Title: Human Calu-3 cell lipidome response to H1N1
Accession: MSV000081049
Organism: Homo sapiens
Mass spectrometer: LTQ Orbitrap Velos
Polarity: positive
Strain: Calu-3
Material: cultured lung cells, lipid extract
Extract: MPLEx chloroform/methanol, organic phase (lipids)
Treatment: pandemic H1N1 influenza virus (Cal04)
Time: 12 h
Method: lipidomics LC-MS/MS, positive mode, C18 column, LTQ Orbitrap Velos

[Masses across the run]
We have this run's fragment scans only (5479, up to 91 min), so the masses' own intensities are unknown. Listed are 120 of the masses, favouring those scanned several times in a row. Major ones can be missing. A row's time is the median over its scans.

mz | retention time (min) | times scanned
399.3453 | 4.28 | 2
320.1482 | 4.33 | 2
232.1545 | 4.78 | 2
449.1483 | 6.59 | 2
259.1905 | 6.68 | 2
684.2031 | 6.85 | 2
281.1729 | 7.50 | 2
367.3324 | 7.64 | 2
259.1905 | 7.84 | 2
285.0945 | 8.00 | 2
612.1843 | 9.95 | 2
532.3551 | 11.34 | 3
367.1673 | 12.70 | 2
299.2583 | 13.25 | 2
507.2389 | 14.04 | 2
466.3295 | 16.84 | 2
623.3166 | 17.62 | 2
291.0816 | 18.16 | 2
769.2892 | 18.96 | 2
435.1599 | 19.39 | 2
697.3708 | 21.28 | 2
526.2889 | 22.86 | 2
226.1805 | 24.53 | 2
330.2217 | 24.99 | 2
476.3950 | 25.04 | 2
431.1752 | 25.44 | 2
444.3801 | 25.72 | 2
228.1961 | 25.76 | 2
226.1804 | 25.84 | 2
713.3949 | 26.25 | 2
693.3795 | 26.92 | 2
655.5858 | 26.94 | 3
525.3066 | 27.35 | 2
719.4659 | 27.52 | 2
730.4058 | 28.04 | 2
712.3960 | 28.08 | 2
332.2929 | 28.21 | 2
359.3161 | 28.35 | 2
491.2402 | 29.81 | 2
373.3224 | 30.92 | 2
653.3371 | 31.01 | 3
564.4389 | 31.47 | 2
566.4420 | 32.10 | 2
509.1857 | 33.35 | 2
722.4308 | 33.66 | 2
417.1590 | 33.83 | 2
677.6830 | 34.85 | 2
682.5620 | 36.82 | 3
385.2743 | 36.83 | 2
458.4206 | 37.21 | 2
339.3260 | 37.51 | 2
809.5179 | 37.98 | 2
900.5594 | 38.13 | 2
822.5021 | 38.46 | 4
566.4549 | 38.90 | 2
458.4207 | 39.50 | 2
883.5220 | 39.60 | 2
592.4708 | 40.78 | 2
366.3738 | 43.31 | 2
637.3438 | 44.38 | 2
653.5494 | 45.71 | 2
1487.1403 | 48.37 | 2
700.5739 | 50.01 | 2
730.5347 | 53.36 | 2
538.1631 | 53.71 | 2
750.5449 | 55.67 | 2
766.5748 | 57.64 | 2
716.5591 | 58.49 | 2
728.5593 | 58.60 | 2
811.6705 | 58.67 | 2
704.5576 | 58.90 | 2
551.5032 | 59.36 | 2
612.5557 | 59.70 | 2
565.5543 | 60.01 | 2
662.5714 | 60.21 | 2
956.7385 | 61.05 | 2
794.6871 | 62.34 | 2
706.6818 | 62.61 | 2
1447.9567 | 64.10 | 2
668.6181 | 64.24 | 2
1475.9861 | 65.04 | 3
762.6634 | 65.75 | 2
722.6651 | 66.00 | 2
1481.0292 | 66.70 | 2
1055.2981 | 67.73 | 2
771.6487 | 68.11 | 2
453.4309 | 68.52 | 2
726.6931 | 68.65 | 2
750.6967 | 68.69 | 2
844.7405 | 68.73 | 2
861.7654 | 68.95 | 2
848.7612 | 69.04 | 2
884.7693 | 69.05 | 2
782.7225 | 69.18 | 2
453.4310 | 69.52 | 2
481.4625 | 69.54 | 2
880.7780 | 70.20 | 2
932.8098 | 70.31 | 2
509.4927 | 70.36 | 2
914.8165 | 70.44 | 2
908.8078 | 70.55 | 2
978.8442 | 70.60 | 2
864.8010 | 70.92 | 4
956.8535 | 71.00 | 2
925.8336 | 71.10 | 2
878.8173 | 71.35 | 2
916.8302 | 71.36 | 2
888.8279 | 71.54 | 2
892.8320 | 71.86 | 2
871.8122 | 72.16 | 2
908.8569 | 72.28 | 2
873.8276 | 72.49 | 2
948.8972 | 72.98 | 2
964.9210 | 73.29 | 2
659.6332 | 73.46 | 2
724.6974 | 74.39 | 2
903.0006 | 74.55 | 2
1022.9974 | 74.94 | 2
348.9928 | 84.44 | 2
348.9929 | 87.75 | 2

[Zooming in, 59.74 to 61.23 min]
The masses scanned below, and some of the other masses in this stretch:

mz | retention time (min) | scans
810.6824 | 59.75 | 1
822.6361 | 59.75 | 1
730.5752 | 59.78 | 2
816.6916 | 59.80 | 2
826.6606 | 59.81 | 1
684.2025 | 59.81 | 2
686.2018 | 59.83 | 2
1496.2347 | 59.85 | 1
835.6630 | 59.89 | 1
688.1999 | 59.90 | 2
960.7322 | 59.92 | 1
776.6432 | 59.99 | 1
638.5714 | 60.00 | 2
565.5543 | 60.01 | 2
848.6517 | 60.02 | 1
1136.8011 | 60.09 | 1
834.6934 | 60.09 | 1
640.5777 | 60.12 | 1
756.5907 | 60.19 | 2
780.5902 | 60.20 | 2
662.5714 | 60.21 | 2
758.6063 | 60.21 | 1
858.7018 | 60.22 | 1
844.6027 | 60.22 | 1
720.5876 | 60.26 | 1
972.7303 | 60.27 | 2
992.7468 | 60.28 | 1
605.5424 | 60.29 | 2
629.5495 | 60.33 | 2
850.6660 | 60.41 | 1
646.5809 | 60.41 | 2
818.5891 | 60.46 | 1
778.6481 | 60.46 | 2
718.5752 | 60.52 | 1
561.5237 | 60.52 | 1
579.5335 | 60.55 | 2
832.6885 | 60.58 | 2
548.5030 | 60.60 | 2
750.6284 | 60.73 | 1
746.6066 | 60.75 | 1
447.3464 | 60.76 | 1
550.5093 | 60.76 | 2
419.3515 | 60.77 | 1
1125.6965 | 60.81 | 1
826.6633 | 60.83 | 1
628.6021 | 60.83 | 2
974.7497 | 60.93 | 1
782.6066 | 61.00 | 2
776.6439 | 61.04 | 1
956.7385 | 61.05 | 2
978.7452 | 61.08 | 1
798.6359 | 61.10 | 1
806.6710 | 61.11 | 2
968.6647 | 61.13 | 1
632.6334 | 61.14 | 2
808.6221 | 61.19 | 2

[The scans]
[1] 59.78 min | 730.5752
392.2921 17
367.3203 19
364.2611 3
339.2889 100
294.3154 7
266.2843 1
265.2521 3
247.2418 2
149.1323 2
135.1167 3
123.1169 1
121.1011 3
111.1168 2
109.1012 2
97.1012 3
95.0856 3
Ion formula C41H81NO7P+; adduct and structure open. Class: Glycerophospholipids.
Peak formulas, by exact mass:
- 294.3154: C20H40N+
- 339.2889: C21H39O3+
- 367.3203: C23H43O3+
- 392.2921: C20H43NO4P+

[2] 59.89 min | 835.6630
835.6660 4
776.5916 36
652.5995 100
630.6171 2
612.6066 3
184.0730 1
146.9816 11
Lipid SM 42:2;O2 (C47H93N2O6P, [M+Na]+); chains and positions are not fixed.
Peak formulas, by exact mass:
- 146.9816: C2H5NaO4P+
- 776.5916: C44H84NNaO6P+ (loss of C3H9N)
- 835.6660: C47H93N2NaO6P+ precursor

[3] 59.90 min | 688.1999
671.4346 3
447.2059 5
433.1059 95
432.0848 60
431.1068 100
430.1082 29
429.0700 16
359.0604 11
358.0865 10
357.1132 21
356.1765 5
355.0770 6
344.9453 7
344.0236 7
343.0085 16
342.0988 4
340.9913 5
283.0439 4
Ranked ion formulas (unconfirmed): C29H39NO16P+, score 0.09.

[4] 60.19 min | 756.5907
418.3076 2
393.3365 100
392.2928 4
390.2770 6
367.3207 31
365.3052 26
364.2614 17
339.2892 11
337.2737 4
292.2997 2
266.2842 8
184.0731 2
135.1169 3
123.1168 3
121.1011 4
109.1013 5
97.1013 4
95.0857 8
Ion formula C43H83NO7P+; adduct and structure open. Class: Glycerophospholipids.
Peak formulas, by exact mass:
- 95.0857: C7H11+
- 109.1013: C8H13+
- 121.1011: C9H13+
- 266.2842: C18H36N+
- 339.2892: C21H39O3+
- 364.2614: C18H39NO4P+
- 365.3052: C23H41O3+
- 367.3207: C23H43O3+
- 393.3365: C25H45O3+

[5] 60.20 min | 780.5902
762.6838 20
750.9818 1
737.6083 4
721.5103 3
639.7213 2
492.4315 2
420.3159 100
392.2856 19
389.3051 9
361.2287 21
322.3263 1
Tentative composition C45H83NO7P+.
Peak formulas, by exact mass:
- 389.3051: C25H41O3+

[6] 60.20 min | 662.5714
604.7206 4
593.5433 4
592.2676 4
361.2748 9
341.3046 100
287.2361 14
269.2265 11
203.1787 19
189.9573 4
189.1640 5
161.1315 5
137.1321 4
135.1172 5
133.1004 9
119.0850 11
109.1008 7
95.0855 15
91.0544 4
C41H72O5, [M+NH4]+: DG 18:0_20:4 or an isomer (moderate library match). Class: diacylglycerol.
Peak formulas, by exact mass:
- 91.0544: C7H7+
- 95.0855: C7H11+
- 109.1008: C8H13+
- 119.0850: C9H11+
- 133.1004: C10H13+
- 135.1172: C10H15+
- 161.1315: C12H17+
- 189.1640: C14H21+
- 203.1787: C15H23+
- 269.2265: C20H29+
- 287.2361: C20H31O+
- 341.3046: C21H41O3+
- 361.2748: C23H37O3+

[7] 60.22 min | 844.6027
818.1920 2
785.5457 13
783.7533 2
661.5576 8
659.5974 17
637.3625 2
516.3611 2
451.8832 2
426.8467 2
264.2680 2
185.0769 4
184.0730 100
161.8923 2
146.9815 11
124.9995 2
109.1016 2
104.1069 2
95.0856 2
Tentative composition C46H87NO10P+.
Peak formulas, by exact mass:
- 184.0730: C5H15NO4P+
- 659.5974: C43H79O4+ (loss of C3H8NO6P)

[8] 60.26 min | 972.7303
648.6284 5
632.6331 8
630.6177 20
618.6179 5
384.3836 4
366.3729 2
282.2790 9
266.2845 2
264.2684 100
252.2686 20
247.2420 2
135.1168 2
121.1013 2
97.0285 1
Likely formula C54H101NO13 ([M+H]+, ion C54H102NO13+). Class: Sphingolipids.
Peak formulas, by exact mass:
- 252.2686: C17H34N+
- 264.2684: C18H34N+
- 282.2790: C18H36NO+
- 384.3836: C24H50NO2+
- 618.6179: C41H80NO2+
- 630.6177: C42H80NO2+
- 632.6331: C42H82NO2+
- 648.6284: C42H82NO3+

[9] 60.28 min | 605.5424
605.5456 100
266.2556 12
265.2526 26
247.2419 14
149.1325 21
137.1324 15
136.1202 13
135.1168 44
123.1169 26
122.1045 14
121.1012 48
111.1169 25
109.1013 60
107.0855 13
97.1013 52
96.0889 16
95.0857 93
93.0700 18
Ranked ion formulas (unconfirmed): C39H74O2P+, score 0.80. The first would be C39H73O2P as [M+H]+. Low-mass fragments fit 149.1325 C11H17+, 137.1324 C10H17+, 135.1168 C10H15+, 123.1169 C9H15+, 121.1012 C9H13+, 111.1169 C8H15+, 109.1013 C8H13+, 107.0855 C8H11+, 97.1013 C7H13+, 95.0857 C7H11+, 93.0700 C7H9+.

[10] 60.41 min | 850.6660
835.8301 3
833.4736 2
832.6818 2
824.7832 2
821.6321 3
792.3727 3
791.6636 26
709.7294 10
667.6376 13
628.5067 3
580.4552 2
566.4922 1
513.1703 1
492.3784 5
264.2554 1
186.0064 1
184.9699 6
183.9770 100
Tentative composition C50H93NO7P+. This scan alone may not settle the call.
Peak formulas, by exact mass:
- 492.3784: C26H55NO5P+
- 667.6376: C46H83O2+ (loss of C4H10NO5P)

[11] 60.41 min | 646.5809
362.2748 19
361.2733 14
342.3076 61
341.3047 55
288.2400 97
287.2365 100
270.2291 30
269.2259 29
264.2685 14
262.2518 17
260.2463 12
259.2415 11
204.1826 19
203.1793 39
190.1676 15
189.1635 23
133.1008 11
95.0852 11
Tentative composition C41H76NO4+.
Peak formulas, by exact mass:
- 95.0852: C7H11+
- 133.1008: C10H13+
- 189.1635: C14H21+
- 203.1793: C15H23+
- 259.2415: C19H31+
- 262.2518: C18H32N+
- 264.2685: C18H34N+
- 269.2259: C20H29+
- 287.2365: C20H31O+
- 341.3047: C21H41O3+
- 361.2733: C23H37O3+

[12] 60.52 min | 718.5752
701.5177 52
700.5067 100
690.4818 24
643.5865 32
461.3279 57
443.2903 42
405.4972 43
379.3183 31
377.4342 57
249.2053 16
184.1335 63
Tentative composition C40H81NO7P+.

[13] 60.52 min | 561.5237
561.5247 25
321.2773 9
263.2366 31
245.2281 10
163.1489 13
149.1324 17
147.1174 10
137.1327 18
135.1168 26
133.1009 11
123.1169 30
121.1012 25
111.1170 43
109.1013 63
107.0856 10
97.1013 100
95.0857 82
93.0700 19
Tentative composition C37H69O3+. This ion alone may not settle the call.
Peak formulas, by exact mass:
- 93.0700: C7H9+
- 95.0857: C7H11+
- 97.1013: C7H13+
- 107.0856: C8H11+
- 109.1013: C8H13+
- 111.1170: C8H15+
- 121.1012: C9H13+
- 123.1169: C9H15+
- 133.1009: C10H13+
- 135.1168: C10H15+
- 137.1327: C10H17+
- 147.1174: C11H15+
- 149.1324: C11H17+
- 163.1489: C12H19+
- 263.2366: C18H31O+
- 321.2773: C21H37O2+
- 561.5247: C37H69O3+ precursor

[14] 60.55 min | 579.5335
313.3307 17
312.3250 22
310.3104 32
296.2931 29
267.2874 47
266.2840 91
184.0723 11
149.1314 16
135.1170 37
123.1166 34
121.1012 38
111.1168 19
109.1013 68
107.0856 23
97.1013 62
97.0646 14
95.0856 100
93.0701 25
Tentative composition C37H71O4+.
Peak formulas, by exact mass:
- 93.0701: C7H9+
- 95.0856: C7H11+
- 97.0646: C6H9O+
- 97.1013: C7H13+
- 107.0856: C8H11+
- 109.1013: C8H13+
- 111.1168: C8H15+
- 121.1012: C9H13+
- 123.1166: C9H15+
- 135.1170: C10H15+

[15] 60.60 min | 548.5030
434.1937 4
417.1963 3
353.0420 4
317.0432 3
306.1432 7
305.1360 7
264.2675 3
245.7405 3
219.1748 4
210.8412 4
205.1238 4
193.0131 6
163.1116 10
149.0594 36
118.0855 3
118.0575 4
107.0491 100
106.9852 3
Likely Irganox 1076, CCCCCCCCCCCCCCCCCCOC(=O)CCc1cc(C(C)(C)C)c(O)c(C(C)(C)C)c1 or a close isomer (C35H62O3, [M+NH4]+). Class: Fatty Acyls. This scan alone may not settle the call.
Peak formulas, by exact mass:
- 107.0491: C7H7O+
- 149.0594: C9H9O2+
- 163.1116: C11H15O+
- 219.1748: C15H23O+

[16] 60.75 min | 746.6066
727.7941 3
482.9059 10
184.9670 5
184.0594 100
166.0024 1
Tentative composition C42H85NO7P+. This ion alone may not settle the call.

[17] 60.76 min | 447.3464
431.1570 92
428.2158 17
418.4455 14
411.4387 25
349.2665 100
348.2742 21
Likely formula C28H46O4 ([M+H]+, ion C28H47O4+).

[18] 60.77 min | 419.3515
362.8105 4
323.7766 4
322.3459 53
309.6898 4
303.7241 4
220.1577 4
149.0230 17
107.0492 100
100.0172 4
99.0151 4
Tentative composition C27H47O3+. This scan alone may not settle the call.
Peak formulas, by exact mass:
- 107.0492: C7H7O+

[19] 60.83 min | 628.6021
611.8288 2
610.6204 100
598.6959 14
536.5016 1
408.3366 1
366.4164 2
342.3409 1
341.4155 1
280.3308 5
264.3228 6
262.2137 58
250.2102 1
Ion formula C42H78NO2+; adduct and structure open. This scan alone may not settle the call. Some main peaks are unassigned, so the spectrum may be mixed.

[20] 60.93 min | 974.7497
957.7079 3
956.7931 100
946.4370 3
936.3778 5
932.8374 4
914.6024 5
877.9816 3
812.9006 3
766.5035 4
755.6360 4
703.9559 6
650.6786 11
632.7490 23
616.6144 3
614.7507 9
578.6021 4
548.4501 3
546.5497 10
Tentative composition C54H104NO13+. This scan alone may not settle the call. Some main peaks are unassigned, so the spectrum may be mixed.

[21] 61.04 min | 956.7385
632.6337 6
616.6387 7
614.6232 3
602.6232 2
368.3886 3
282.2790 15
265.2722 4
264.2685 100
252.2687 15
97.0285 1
A weak lead: Hex2Cer 42:1;O2, C54H103NO13, [M+H-H2O]+.
Peak formulas, by exact mass:
- 252.2687: C17H34N+
- 264.2685: C18H34N+
- 282.2790: C18H36NO+
- 616.6387: C42H82NO+
- 632.6337: C42H82NO2+

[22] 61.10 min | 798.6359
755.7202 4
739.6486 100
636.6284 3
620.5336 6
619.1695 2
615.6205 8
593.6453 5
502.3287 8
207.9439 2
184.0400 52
Tentative composition C46H89NO7P+.

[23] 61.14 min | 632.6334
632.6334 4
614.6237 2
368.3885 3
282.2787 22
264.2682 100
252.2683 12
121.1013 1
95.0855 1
The fragments point to ceramide: Cer 18:1;O2/24:0, C42H83NO3, [M+H-H2O]+. Double-bond positions are not determined.
Peak formulas, by exact mass:
- 252.2683: C17H34N+
- 264.2682: C18H34N+
- 282.2787: C18H36NO+
- 632.6334: C42H82NO2+ precursor

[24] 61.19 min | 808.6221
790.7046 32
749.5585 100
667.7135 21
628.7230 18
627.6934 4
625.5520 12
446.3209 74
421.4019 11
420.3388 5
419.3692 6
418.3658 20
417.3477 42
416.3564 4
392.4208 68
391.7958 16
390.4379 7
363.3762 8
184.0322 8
Tentative composition C47H87NO7P+. This scan alone may not settle the call. Some main peaks are unassigned, so the spectrum may be mixed.

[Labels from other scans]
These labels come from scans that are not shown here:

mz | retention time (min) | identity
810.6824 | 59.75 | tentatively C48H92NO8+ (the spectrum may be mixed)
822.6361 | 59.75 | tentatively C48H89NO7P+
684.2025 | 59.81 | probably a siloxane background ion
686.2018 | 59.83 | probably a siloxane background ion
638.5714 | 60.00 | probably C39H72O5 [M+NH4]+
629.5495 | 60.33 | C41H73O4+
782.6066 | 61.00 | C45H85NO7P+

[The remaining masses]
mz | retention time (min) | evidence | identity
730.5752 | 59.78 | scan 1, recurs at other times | C41H81NO7P+ (perhaps background, or a peak's tail)
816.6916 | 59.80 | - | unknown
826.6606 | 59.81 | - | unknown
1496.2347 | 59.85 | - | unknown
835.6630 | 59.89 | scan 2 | SM 42:2;O2, C47H93N2O6P [M+Na]+
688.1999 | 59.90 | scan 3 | unknown
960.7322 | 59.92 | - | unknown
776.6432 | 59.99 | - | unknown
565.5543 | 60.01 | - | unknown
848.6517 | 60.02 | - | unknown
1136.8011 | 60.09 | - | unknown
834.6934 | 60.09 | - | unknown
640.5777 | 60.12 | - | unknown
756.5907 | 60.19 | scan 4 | C43H83NO7P+
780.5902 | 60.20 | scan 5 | tentatively C45H83NO7P+
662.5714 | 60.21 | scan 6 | tentatively DG 18:0_20:4 or an isomer, C41H72O5 [M+NH4]+
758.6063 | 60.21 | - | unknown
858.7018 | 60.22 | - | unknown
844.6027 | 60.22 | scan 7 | tentatively C46H87NO10P+
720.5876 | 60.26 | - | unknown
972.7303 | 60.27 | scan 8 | probably C54H101NO13 [M+H]+
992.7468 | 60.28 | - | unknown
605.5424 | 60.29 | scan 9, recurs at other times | unknown (perhaps background, or a peak's tail)
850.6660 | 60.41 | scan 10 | tentatively C50H93NO7P+
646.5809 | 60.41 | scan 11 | tentatively C41H76NO4+
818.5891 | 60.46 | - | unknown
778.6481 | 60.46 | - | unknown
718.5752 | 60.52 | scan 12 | tentatively C40H81NO7P+
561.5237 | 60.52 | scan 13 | tentatively C37H69O3+
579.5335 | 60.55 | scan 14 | tentatively C37H71O4+
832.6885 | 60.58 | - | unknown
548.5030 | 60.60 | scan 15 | likely Irganox 1076 or an isomer, C35H62O3 [M+NH4]+, usually a lab contaminant
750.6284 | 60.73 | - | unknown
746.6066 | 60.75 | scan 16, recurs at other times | tentatively C42H85NO7P+ (perhaps background, or a peak's tail)
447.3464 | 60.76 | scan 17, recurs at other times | probably C28H46O4 [M+H]+ (perhaps background, or a peak's tail)
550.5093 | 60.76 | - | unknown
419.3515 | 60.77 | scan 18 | tentatively C27H47O3+
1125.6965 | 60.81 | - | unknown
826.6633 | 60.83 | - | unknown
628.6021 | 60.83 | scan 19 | probably C42H78NO2+ (the spectrum may be mixed)
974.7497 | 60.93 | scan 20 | tentatively C54H104NO13+ (the spectrum may be mixed)
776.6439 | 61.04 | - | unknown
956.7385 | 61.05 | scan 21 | tentatively Hex2Cer 42:1;O2, C54H103NO13 [M+H-H2O]+
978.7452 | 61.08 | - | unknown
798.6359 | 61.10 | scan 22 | tentatively C46H89NO7P+
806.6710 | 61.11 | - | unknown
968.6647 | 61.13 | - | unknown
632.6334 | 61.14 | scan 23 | Cer 18:1;O2/24:0, C42H83NO3 [M+H-H2O]+
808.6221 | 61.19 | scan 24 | tentatively C47H87NO7P+ (the spectrum may be mixed)